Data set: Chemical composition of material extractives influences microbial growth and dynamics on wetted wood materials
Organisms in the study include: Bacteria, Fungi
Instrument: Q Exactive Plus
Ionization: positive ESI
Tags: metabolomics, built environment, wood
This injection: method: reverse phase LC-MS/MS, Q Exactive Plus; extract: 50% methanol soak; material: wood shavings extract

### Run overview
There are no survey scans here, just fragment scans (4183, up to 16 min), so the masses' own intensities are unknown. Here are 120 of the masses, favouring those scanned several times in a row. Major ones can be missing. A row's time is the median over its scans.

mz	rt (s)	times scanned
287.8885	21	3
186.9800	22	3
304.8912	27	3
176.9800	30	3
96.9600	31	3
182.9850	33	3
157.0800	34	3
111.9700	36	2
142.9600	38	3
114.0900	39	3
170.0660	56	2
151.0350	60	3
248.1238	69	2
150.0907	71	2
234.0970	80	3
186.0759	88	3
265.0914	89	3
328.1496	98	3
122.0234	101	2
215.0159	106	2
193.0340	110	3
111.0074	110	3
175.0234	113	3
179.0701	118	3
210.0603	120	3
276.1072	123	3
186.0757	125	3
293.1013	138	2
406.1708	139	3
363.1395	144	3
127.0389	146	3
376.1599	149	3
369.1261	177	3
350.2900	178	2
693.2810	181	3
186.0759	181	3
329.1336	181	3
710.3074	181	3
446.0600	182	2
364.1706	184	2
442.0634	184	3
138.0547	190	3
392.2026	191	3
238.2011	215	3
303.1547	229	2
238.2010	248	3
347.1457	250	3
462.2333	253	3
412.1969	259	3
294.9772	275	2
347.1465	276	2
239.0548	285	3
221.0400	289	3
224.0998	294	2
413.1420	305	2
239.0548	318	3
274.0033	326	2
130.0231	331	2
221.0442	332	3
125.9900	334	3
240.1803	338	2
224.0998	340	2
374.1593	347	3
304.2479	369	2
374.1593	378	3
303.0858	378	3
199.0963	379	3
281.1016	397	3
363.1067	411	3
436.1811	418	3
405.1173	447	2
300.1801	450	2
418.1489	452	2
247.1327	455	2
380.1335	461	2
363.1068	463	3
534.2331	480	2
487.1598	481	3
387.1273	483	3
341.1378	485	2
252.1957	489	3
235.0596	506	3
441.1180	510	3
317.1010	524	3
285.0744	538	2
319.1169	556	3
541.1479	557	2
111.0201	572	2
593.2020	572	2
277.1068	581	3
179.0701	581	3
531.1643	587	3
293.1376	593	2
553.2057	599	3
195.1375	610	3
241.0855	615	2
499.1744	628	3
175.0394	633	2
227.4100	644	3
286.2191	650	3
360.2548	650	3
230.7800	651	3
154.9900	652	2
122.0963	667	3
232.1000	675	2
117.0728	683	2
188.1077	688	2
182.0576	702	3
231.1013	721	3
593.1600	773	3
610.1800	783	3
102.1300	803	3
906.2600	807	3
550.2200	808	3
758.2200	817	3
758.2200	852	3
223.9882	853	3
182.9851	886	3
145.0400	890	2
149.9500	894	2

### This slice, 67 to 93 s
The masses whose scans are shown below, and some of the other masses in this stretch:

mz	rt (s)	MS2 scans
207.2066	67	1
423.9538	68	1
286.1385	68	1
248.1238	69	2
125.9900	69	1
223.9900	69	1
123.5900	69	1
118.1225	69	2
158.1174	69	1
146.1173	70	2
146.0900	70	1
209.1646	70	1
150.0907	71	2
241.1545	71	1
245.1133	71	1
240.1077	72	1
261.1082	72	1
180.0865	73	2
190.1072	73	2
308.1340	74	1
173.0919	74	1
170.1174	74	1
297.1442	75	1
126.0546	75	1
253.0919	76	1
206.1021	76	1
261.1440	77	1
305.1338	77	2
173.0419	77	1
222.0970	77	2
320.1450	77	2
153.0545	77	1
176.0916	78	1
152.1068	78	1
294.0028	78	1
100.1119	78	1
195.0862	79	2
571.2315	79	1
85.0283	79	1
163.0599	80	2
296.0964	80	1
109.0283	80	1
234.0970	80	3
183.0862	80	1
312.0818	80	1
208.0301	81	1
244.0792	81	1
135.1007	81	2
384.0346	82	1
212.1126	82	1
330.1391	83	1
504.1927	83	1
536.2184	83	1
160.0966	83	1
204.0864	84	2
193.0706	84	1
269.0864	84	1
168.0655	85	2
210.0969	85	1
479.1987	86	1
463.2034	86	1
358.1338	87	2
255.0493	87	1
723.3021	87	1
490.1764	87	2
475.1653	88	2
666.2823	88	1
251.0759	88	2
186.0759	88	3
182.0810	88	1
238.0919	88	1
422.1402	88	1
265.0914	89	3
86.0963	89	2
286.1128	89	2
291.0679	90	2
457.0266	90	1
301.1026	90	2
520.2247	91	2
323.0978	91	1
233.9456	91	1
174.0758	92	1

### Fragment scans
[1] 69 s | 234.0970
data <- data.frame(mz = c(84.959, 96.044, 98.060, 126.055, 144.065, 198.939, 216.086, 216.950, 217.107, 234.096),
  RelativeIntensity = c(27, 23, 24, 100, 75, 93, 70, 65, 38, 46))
Ion formula C9H16NO6+; adduct and structure open. Confidence 1.00.
Peaks: 96.044: C5H6NO+ | 98.060: C5H8NO+ | 126.055: C6H8NO2+ | 144.065: C6H10NO3+ (C3H6O3 lost) | 216.086: C9H14NO5+ (H2O lost) | 234.096: C9H16NO6+ (precursor)

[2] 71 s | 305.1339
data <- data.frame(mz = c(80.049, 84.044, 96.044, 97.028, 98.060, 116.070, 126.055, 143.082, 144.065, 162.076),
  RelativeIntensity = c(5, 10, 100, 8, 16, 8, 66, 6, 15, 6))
Ion formula C12H21N2O7+; adduct and structure open. Confidence 0.99.
Peaks: 80.049: C5H6N+ | 84.044: C4H6NO+ | 96.044: C5H6NO+ | 97.028: C5H5O2+ | 98.060: C5H8NO+ | 116.070: C5H10NO2+ | 126.055: C6H8NO2+ | 143.082: C6H11N2O2+ | 144.065: C6H10NO3+ | 162.076: C6H12NO4+

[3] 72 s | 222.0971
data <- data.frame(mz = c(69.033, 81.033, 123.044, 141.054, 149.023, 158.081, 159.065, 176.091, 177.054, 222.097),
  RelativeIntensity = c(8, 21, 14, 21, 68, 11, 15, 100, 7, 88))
Ion C8H16NO6+, likely [M+H]+ of C8H15NO6; structure open. Confidence 0.95.
Peaks: 69.033: C4H5O+ | 81.033: C5H5O+ | 123.044: C7H7O2+ | 141.054: C7H9O3+ | 158.081: C7H12NO3+ (CH2O2 + H2O lost) | 159.065: C7H11O4+ (CH5NO2 lost) | 176.091: C7H14NO4+ (CH2O2 lost) | 222.097: C8H16NO6+ (precursor)

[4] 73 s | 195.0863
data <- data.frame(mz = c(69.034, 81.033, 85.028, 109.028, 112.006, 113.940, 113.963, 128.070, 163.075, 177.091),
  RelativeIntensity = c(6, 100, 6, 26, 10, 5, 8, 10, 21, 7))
Ion C7H15O6+, likely [M+H]+ of C7H14O6; structure open. Confidence 0.97.
Candidates for C7H14O6 [M+H]+, with the chance of each: Quebrachitol, COC1C(O)C(O)C(O)C(O)C1O (0.29) | not listed (0.71)
Peaks: 69.034: C4H5O+ | 81.033: C5H5O+ | 85.028: C4H5O2+ | 109.028: C6H5O2+

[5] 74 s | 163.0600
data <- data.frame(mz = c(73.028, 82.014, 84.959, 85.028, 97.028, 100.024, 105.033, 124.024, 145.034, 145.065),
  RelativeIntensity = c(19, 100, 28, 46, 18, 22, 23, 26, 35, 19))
Tentative composition C6H11O5+. Some main peaks are unassigned, so the spectrum may be mixed.

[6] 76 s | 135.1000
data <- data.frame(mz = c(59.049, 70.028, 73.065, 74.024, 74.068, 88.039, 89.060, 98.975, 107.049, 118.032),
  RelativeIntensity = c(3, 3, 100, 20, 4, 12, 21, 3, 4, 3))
Small ions: 89.060 C4H9O2+. Commonly read as 89.060 (polyethylene glycol unit), though other structures fit.

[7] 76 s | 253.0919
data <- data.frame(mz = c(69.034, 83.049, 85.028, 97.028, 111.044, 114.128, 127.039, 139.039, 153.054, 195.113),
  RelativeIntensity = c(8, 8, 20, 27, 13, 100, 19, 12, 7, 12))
Tentative composition C9H17O8+. A better scan would help confirm this. Some main peaks are unassigned, so the spectrum may be mixed.

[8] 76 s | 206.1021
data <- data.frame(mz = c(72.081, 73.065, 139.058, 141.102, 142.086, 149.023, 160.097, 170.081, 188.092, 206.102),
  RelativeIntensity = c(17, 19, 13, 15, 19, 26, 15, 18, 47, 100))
Ion C8H16NO5+, likely [M+H]+ of C8H15NO5; structure open. Confidence 0.74.
Peaks: 72.081: C4H10N+ | 73.065: C4H9O+ | 142.086: C7H12NO2+ (CH2O2 + H2O lost) | 160.097: C7H14NO3+ (CH2O2 lost) | 170.081: C8H12NO3+ (2 H2O lost) | 188.092: C8H14NO4+ (H2O lost) | 206.102: C8H16NO5+ (precursor)

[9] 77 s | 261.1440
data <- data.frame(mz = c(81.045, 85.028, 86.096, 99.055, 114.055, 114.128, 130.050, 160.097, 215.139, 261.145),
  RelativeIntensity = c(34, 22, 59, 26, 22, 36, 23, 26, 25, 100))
Tentative composition C11H21N2O5+. Confidence 0.77.
Peaks: 81.045: C4H5N2+ | 85.028: C4H5O2+ | 86.096: C5H12N+ | 99.055: C4H7N2O+ | 114.055: C5H8NO2+ | 114.128: C7H16N+ | 130.050: C5H8NO3+ | 160.097: C7H14NO3+ | 215.139: C10H19N2O3+ (CH2O2 lost) | 261.145: C11H21N2O5+ (precursor)

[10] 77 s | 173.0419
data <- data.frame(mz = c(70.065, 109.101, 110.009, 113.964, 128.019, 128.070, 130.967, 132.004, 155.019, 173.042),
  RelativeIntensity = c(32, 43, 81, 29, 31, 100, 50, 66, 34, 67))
Unknown.

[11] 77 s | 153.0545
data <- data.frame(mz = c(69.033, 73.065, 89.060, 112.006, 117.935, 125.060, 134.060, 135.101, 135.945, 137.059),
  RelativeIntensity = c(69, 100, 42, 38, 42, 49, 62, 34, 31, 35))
Ion C8H9O3+, likely [M+H]+ of C8H8O3; structure open.

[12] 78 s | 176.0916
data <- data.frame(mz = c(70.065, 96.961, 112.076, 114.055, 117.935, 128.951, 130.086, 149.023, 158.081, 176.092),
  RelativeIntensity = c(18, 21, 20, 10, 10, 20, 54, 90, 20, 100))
Ion C7H14NO4+, likely [M+H]+ of C7H13NO4; structure open.

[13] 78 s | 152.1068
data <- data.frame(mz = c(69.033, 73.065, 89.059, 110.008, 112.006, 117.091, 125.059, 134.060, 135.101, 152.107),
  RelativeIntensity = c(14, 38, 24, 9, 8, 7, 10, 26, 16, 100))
Tentative composition C9H14NO+.

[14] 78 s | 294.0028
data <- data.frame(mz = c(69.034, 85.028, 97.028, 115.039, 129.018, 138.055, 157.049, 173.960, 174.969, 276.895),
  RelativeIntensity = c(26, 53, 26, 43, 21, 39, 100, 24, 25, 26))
Small ions: 115.039 C5H7O3+, 85.028 C4H5O2+. Ranked ion formulas (unconfirmed): C7H8N3O8S+ 0.22.

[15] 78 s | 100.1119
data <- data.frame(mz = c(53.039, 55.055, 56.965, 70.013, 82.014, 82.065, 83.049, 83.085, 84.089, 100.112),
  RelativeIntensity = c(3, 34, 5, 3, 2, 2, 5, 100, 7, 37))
Ion formula C6H14N+; adduct and structure open. Confidence 1.00.
Peaks: 55.055: C4H7+ (C2H7N lost) | 83.085: C6H11+ (NH3 lost) | 100.112: C6H14N+ (precursor)

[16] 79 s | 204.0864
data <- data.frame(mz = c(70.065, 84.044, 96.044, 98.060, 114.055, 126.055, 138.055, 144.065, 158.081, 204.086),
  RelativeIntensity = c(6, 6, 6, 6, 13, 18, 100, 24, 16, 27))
Ion formula C8H14NO5+; adduct and structure open. Confidence 1.00.
Peaks: 70.065: C4H8N+ | 84.044: C4H6NO+ | 96.044: C5H6NO+ | 98.060: C5H8NO+ | 114.055: C5H8NO2+ (C3H6O3 lost) | 126.055: C6H8NO2+ (C2H6O3 lost) | 138.055: C7H8NO2+ | 144.065: C6H10NO3+ (C2H4O2 lost) | 158.081: C7H12NO3+ (CH2O2 lost) | 204.086: C8H14NO5+ (precursor)

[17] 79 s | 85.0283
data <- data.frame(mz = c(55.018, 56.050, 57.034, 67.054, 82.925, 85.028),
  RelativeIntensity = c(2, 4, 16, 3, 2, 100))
Ion C4H5O2+, likely [M+H]+ of C4H4O2; structure open. Confidence 0.85.
Candidates for C4H6O3 [M+H-H2O]+, with the chance of each: T-HCA, O=C(O)C=CCO (0.13) | not listed (0.87)
Peaks: 55.018: C3H3O+ (CH2O lost) | 57.034: C3H5O+ (CO lost) | 85.028: C4H5O2+ (precursor)

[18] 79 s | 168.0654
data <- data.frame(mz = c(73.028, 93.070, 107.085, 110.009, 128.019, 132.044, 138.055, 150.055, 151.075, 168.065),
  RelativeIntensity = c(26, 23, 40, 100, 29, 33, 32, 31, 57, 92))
Tentative composition C8H10NO3+. May be an in-source fragment. Some main peaks are unassigned, so the spectrum may be mixed.

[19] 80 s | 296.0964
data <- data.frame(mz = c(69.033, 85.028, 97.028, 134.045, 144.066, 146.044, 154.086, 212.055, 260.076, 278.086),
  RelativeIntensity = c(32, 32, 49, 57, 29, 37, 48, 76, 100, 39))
Ion C10H18NO9+, likely [M+H]+ of C10H17NO9; structure open. Confidence 0.94.
Candidates for C10H17NO9 [M+H]+, with the chance of each: O=C(O)CC(NCC(=O)C(O)C(O)C(O)CO)C(=O)O (0.27) | O=C(O)CC(NCC1(O)OC(CO)C(O)C1O)C(=O)O (0.06) | not listed (0.67)
Peaks: 69.033: C4H5O+ | 85.028: C4H5O2+ | 97.028: C5H5O2+ | 134.045: C4H8NO4+ | 144.066: C6H10NO3+ | 146.044: C5H8NO4+ | 154.086: C8H12NO2+ | 212.055: C9H10NO5+ | 260.076: C10H14NO7+ (2 H2O lost) | 278.086: C10H16NO8+ (H2O lost)

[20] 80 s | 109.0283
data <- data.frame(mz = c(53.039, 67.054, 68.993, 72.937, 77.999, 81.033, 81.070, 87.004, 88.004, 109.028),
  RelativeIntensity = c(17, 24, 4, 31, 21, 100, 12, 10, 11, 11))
Ion formula C6H5O2+; adduct and structure open. May be an in-source fragment. Confidence 0.98.
Peaks: 53.039: C4H5+ (C2O2 lost) | 81.033: C5H5O+ (CO lost) | 109.028: C6H5O2+ (precursor)

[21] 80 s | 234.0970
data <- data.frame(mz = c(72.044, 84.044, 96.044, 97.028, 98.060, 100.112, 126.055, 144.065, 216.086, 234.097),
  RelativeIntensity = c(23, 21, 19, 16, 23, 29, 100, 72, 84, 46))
Ion C9H16NO6+, likely [M+H]+ of C9H15NO6; structure open. Confidence 0.75.
Candidates, with the chance of each: Muramic acid, CC(OC1C(N)C(O)OC(CO)C1O)C(=O)O as [M+H-H2O]+ (0.14) | CC(OC(C(N)C=O)C(O)C(O)CO)C(=O)O as [M+H-H2O]+ (0.09) | CC(OC1C(N)C2OCC(O2)C1O)C(=O)O as [M+H]+ (0.06) | not listed (0.71)
Peaks: 72.044: C3H6NO+ | 84.044: C4H6NO+ | 96.044: C5H6NO+ | 97.028: C5H5O2+ | 98.060: C5H8NO+ | 100.112: C6H14N+ | 126.055: C6H8NO2+ | 144.065: C6H10NO3+ (C3H6O3 lost) | 216.086: C9H14NO5+ (H2O lost) | 234.097: C9H16NO6+ (precursor)

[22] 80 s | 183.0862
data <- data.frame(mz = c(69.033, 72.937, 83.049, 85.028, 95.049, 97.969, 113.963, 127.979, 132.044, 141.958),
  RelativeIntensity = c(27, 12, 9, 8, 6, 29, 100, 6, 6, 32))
Ion formula C6H15O6+; adduct and structure open. Some main peaks are unassigned, so the spectrum may be mixed.

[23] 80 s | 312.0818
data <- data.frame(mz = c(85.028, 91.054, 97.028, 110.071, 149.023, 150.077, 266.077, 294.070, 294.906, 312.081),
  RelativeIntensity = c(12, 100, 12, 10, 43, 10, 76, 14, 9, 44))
Formula C12H13N3O7 ([M+H]+), rings plus double bonds: 8. No structure assigned.
Peaks: 85.028: C4H5O2+ | 91.054: C7H7+ | 97.028: C5H5O2+ | 110.071: C5H8N3+ | 149.023: C8H5O3+ | 266.077: C11H12N3O5+ (CH2O2 lost) | 294.070: C12H12N3O6+ (H2O lost) | 312.081: C12H14N3O7+ (precursor)

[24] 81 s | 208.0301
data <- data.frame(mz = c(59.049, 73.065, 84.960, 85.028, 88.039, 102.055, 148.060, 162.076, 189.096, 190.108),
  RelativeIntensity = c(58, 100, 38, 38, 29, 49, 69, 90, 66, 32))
Not annotated.

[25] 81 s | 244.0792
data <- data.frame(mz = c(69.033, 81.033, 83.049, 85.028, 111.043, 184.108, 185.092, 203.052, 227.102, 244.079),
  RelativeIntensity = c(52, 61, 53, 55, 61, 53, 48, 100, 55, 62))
Elutes with scan 3, and the two masses fit one molecule, C8H15NO6, as [M+H]+ there and [M+Na]+ here. So this ion is probably C8H15NNaO6+.
Peaks: 69.033: C4H5O+ | 81.033: C5H5O+ | 83.049: C5H7O+ | 85.028: C4H5O2+ | 111.043: C6H7O2+ | 203.052: C6H12NaO6+ (C2H3N lost) | 244.079: C8H15NNaO6+ (precursor)

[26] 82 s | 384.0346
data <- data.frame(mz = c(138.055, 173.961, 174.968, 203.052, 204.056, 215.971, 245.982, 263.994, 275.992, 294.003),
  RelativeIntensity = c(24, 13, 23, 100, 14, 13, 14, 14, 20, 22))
Ranked ion formulas (unconfirmed): C15H14NO9S+ 0.23.

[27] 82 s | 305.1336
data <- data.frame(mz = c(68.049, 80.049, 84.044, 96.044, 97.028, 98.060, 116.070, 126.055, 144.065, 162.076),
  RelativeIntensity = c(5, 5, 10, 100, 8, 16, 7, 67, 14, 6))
Ion formula C12H21N2O7+; adduct and structure open. Confidence 0.99.
Peaks: 68.049: C4H6N+ | 80.049: C5H6N+ | 84.044: C4H6NO+ | 96.044: C5H6NO+ | 97.028: C5H5O2+ | 98.060: C5H8NO+ | 116.070: C5H10NO2+ | 126.055: C6H8NO2+ | 144.065: C6H10NO3+ | 162.076: C6H12NO4+

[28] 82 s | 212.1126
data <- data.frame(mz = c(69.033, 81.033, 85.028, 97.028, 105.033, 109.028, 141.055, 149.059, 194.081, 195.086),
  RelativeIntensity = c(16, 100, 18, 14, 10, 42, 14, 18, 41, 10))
Tentatively Quebrachitol, COC1C(O)C(O)C(O)C(O)C1O or a related isomer (C7H14O6, [M+NH4]+). Confidence 0.51.
Candidates for C7H14O6 [M+NH4]+, with the chance of each: Quebrachitol, COC1C(O)C(O)C(O)C(O)C1O (0.37) | not listed (0.63)
Peaks: 69.033: C4H5O+ | 81.033: C5H5O+ | 85.028: C4H5O2+ | 97.028: C5H5O2+ | 105.033: C7H5O+ | 109.028: C6H5O2+ | 141.055: C7H9O3+

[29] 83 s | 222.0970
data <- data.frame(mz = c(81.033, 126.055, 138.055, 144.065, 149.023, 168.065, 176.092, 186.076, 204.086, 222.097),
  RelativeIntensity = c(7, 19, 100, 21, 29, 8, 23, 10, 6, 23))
Ion formula C8H16NO6+; adduct and structure open. Confidence 1.00.
Peaks: 81.033: C5H5O+ | 126.055: C6H8NO2+ | 138.055: C7H8NO2+ | 144.065: C6H10NO3+ (C2H6O3 lost) | 168.065: C8H10NO3+ (3 H2O lost) | 176.092: C7H14NO4+ (CH2O2 lost) | 186.076: C8H12NO4+ (2 H2O lost) | 204.086: C8H14NO5+ (H2O lost) | 222.097: C8H16NO6+ (precursor)

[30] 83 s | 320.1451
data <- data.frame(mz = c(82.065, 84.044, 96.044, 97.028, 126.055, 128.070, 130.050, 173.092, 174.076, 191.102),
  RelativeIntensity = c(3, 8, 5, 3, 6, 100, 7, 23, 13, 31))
Tentatively gamma-glutamyl-meso-diaminopimelic acid, NC(CCCC(NC(=O)CCC(N)C(=O)O)C(=O)O)C(=O)O (C12H21N3O7, [M+H]+). Confidence 0.65.
Candidates for C12H21N3O7 [M+H]+, with the chance of each: gamma-glutamyl-meso-diaminopimelic acid, NC(CCCC(NC(=O)CCC(N)C(=O)O)C(=O)O)C(=O)O (0.65) | NC(CCCC(N)C(=O)OC(=O)C(N)CCC(=O)O)C(=O)O (0.04) | not listed (0.31)
Peaks: 84.044: C4H6NO+ | 96.044: C5H6NO+ | 126.055: C6H8NO2+ | 128.070: C6H10NO2+ | 130.050: C5H8NO3+ | 173.092: C7H13N2O3+ | 174.076: C7H12NO4+ | 191.102: C7H15N2O4+

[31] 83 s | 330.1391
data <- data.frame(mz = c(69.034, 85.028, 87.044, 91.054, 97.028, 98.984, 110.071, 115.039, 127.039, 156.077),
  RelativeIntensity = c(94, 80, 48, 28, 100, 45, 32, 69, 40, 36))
Tentative composition C11H24NO10+. Confidence 0.77.
Candidates for C11H20O10 [M+NH4]+, with the chance of each: Vicianose, OC1COC(OCC2OC(O)C(O)C(O)C2O)C(O)C1O (0.12) | beta-Gal-(1->3)-Ara, OCC1OC(OC2C(O)COC(O)C2O)C(O)C(O)C1O (0.06) | 2-O-b-Galactopyranosyl-xylose, OCC1OC(OC2C(O)OCC(O)C2O)C(O)C(O)C1O (0.05) | sambubiose, OCC1OC(O)C(OC2OCC(O)C(O)C2O)C(O)C1O (0.05) | Galactose-beta-1,4-xylose, OCC1OC(OC2COC(O)C(O)C2O)C(O)C(O)C1O (0.04) | not listed (0.68)
Peaks: 69.034: C4H5O+ | 85.028: C4H5O2+ | 87.044: C4H7O2+ | 91.054: C7H7+ | 97.028: C5H5O2+ | 115.039: C5H7O3+ | 127.039: C6H7O3+

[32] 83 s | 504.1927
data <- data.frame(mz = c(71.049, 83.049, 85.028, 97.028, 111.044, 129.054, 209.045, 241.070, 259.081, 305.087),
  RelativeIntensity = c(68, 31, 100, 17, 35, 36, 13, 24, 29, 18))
Ion C18H34NO15+, likely [M+NH4]+ of C18H30O15; structure open. Confidence 0.98.
Peaks: 71.049: C4H7O+ | 83.049: C5H7O+ | 85.028: C4H5O2+ | 97.028: C5H5O2+ | 111.044: C6H7O2+ | 129.054: C6H9O3+ | 209.045: C10H9O5+ | 241.070: C11H13O6+ | 259.081: C11H15O7+

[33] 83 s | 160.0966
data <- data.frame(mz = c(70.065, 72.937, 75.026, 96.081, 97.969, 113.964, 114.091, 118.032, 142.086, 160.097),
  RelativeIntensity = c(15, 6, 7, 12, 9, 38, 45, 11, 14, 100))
Ion formula C7H14NO3+; adduct and structure open. Confidence 0.99.
Peaks: 70.065: C4H8N+ (C3H6O3 lost) | 96.081: C6H10N+ (CH2O2 + H2O lost) | 114.091: C6H12NO+ (CH2O2 lost) | 142.086: C7H12NO2+ (H2O lost) | 160.097: C7H14NO3+ (precursor)

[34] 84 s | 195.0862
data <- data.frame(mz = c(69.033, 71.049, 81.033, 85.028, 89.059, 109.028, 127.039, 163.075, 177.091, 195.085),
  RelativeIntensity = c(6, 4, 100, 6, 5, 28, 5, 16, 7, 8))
Ion C7H15O6+, likely [M+H]+ of C7H14O6; structure open. Confidence 0.99.
Candidates for C7H14O6 [M+H]+, with the chance of each: Quebrachitol, COC1C(O)C(O)C(O)C(O)C1O (0.30) | not listed (0.70)
Peaks: 69.033: C4H5O+ | 71.049: C4H7O+ | 81.033: C5H5O+ | 85.028: C4H5O2+ | 89.059: C4H9O2+ | 109.028: C6H5O2+ | 127.039: C6H7O3+ | 195.085: C7H15O6+ (precursor)

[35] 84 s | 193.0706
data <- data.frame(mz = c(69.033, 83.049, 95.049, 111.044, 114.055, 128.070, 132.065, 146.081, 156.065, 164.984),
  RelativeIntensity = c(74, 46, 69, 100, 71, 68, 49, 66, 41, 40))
Ion C7H13O6+, likely [M+H]+ of C7H12O6; structure open.

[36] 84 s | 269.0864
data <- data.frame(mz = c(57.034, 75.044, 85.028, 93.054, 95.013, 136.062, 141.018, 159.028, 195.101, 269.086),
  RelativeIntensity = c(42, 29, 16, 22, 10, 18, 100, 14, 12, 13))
Ion C9H17O9+, likely [M+H]+ of C9H16O9; structure open. Confidence 0.97.
Candidates for C9H16O9 [M+H]+, with the chance of each: O=C(O)C1OC(OCC(O)CO)C(O)C(O)C1O (in silico) (0.06) | O=C(O)C1OC(OC(CO)CO)C(O)C(O)C1O (in silico) (0.05) | not listed (0.89)
Peaks: 57.034: C3H5O+ | 75.044: C3H7O2+ | 85.028: C4H5O2+ | 93.054: C3H9O3+ | 95.013: C5H3O2+ | 141.018: C6H5O4+ | 159.028: C6H7O5+ | 269.086: C9H17O9+ (precursor)

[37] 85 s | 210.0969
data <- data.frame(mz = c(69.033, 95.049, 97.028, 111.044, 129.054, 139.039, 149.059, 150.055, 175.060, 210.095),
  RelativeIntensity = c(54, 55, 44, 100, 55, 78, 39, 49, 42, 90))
Appears at about the same time as scan 35, and the two masses fit one molecule, C7H12O6, as [M+H]+ there and [M+NH4]+ here. Tentatively Quinic acid, O=C(O)C1(O)CC(O)C(O)C(O)C1 or a related isomer (C7H12O6, [M+NH4]+). Confidence 0.57.
Candidates for C7H12O6 [M+NH4]+, with the chance of each: Quinic acid, O=C(O)C1(O)CC(O)C(O)C(O)C1 (0.34) | 1,2,3,4-tetrahydroxycyclohexane-1-carboxylic acid, O=C(O)C1(O)CCC(O)C(O)C1O (0.04) | not listed (0.62)
Peaks: 69.033: C4H5O+ | 95.049: C6H7O+ | 97.028: C5H5O2+ | 111.044: C6H7O2+ | 129.054: C6H9O3+ | 139.039: C7H7O3+ | 175.060: C7H11O5+ (H2O + NH3 lost) | 210.095: C7H16NO6+ (precursor)

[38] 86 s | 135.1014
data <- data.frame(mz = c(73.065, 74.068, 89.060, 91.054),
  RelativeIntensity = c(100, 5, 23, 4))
Likely 2-(2-Ethoxyethoxy)ethanol, CCOCCOCCO (C6H14O3, [M+H]+). Confidence 0.80.
Candidates for C6H14O3 [M+H]+, with the chance of each: 2-(2-Ethoxyethoxy)ethanol, CCOCCOCCO (0.80) | not listed (0.20)
Peaks: 73.065: C4H9O+ (C2H6O2 lost) | 89.060: C4H9O2+ (C2H6O lost)

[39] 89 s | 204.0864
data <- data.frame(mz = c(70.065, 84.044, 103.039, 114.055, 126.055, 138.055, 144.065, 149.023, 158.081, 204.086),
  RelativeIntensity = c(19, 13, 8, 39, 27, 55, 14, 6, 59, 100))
Ion formula C8H14NO5+; adduct and structure open. Confidence 1.00. Class: Carboxylic acids and derivatives.
Candidates for C8H13NO5 [M+H]+, with the chance of each: 1-(3-carboxy-3-hydroxypropyl)azetidine-2-carboxylic acid, O=C(O)C(O)CCN1CCC1C(=O)O (0.36) | not listed (0.64)
Peaks: 70.065: C4H8N+ | 84.044: C4H6NO+ | 103.039: C4H7O3+ | 114.055: C5H8NO2+ (C3H6O3 lost) | 126.055: C6H8NO2+ (C2H6O3 lost) | 138.055: C7H8NO2+ | 144.065: C6H10NO3+ (C2H4O2 lost) | 158.081: C7H12NO3+ (CH2O2 lost) | 204.086: C8H14NO5+ (precursor)

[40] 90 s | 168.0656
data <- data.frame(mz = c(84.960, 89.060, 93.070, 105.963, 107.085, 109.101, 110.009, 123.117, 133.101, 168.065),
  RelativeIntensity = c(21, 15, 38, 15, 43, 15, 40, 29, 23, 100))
Ion formula C8H10NO3+; adduct and structure open. Some main peaks are unassigned, so the spectrum may be mixed.

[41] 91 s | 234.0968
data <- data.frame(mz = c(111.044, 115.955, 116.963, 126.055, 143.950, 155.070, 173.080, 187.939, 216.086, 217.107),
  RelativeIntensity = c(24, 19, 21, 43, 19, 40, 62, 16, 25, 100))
Ion formula C9H16NO6+; adduct and structure open. Confidence 0.97.
Candidates for C9H15NO6 [M+H]+, with the chance of each: CC(O)C(C(=O)O)N1CC(O)CC1C(=O)O (in silico) (0.06) | 2-[[(1S)-1-carboxyethyl]amino]hexanedioic acid, CC(NC(CCCC(=O)O)C(=O)O)C(=O)O (0.04) | not listed (0.90)
Peaks: 111.044: C6H7O2+ | 126.055: C6H8NO2+ | 155.070: C8H11O3+ (CH5NO3 lost) | 173.080: C8H13O4+ (CH3NO2 lost) | 216.086: C9H14NO5+ (H2O lost)

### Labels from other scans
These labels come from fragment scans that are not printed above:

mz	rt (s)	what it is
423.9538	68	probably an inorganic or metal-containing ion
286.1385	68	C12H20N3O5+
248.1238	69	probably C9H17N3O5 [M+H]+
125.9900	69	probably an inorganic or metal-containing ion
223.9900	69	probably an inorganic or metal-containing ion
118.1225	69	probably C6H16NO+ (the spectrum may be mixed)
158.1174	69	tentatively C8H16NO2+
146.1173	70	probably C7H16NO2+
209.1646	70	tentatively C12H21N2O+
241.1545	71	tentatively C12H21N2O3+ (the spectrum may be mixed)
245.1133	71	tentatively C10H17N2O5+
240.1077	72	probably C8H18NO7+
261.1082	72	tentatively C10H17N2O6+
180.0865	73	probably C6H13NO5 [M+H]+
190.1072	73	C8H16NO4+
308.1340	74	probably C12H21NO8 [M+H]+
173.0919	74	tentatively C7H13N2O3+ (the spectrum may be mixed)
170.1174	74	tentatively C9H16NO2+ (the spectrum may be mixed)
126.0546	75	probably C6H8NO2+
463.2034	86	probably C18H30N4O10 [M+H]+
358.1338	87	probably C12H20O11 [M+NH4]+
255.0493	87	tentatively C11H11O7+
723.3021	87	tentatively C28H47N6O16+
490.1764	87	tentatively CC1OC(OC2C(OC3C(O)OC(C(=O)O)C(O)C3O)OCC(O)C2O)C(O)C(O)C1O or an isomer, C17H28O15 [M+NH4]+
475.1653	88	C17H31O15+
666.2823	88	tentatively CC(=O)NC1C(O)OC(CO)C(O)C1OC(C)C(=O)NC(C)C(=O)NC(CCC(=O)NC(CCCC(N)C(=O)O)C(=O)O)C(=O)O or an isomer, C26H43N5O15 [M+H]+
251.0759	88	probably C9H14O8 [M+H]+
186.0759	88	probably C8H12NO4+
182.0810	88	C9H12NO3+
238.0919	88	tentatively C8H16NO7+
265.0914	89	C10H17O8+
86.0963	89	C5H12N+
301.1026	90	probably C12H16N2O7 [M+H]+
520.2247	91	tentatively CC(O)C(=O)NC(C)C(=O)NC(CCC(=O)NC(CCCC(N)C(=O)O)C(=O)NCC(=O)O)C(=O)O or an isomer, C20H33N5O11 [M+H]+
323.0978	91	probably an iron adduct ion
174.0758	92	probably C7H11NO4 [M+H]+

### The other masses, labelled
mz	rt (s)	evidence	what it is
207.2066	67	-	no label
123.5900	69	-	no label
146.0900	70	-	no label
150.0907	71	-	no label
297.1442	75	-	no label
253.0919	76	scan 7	tentatively C9H17O8+ (the spectrum may be mixed)
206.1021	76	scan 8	probably C8H15NO5 [M+H]+
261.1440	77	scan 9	tentatively C11H21N2O5+
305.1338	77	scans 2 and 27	C12H21N2O7+
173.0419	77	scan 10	no label
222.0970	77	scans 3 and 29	probably C8H15NO6 [M+H]+
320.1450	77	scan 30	tentatively gamma-glutamyl-meso-diaminopimelic acid, C12H21N3O7 [M+H]+
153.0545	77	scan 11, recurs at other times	probably C8H8O3 [M+H]+ (perhaps background, or a peak's tail)
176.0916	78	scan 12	probably C7H13NO4 [M+H]+
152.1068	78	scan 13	tentatively C9H14NO+
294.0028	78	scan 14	no label
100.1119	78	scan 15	C6H14N+
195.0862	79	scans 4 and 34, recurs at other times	probably C7H14O6 [M+H]+ (perhaps background, or a peak's tail)
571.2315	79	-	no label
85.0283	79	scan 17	probably C4H4O2 [M+H]+
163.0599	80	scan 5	tentatively C6H11O5+ (the spectrum may be mixed)
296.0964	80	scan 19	probably C10H17NO9 [M+H]+
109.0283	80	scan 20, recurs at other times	C6H5O2+ (perhaps background, or a peak's tail)
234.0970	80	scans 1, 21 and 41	probably C9H15NO6 [M+H]+
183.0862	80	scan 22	probably C6H15O6+ (the spectrum may be mixed)
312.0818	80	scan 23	probably C12H13N3O7 [M+H]+
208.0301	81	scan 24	no label
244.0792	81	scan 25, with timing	probably [M+Na]+ of the molecule that gives 222.0970 (C8H15NO6)
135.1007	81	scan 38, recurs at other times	likely 2-(2-Ethoxyethoxy)ethanol, C6H14O3 [M+H]+, usually a lab contaminant (perhaps background, or a peak's tail)
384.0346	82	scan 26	no label
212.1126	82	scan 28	tentatively Quebrachitol or an isomer, C7H14O6 [M+NH4]+
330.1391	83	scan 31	tentatively C11H24NO10+
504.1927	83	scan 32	probably C18H30O15 [M+NH4]+
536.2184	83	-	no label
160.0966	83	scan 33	C7H14NO3+
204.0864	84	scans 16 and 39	C8H14NO5+
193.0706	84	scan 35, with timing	probably [M+H]+ of the molecule that gives 210.0969 (tentatively Quinic acid or an isomer)
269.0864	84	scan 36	probably C9H16O9 [M+H]+
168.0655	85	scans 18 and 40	tentatively C8H10NO3+ (the spectrum may be mixed)
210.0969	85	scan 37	tentatively Quinic acid or an isomer, C7H12O6 [M+NH4]+
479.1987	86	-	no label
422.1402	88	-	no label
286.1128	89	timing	probably [M+NH4]+ of the molecule that gives 269.0864 (C9H16O9)
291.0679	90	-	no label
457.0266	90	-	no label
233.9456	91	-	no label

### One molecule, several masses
- At 77 s, 2 masses probably come from one molecule, C8H15NO6: 222.0970 [M+H]+ and 244.0792 [M+Na]+.
- At 84 s, 2 masses probably come from one molecule, C9H16O9: 269.0864 [M+H]+ and 286.1128 [M+NH4]+.
- At 85 s, 2 masses probably come from one molecule, tentatively Quinic acid or an isomer (C7H12O6): 210.0969 [M+NH4]+ and 193.0706 [M+H]+.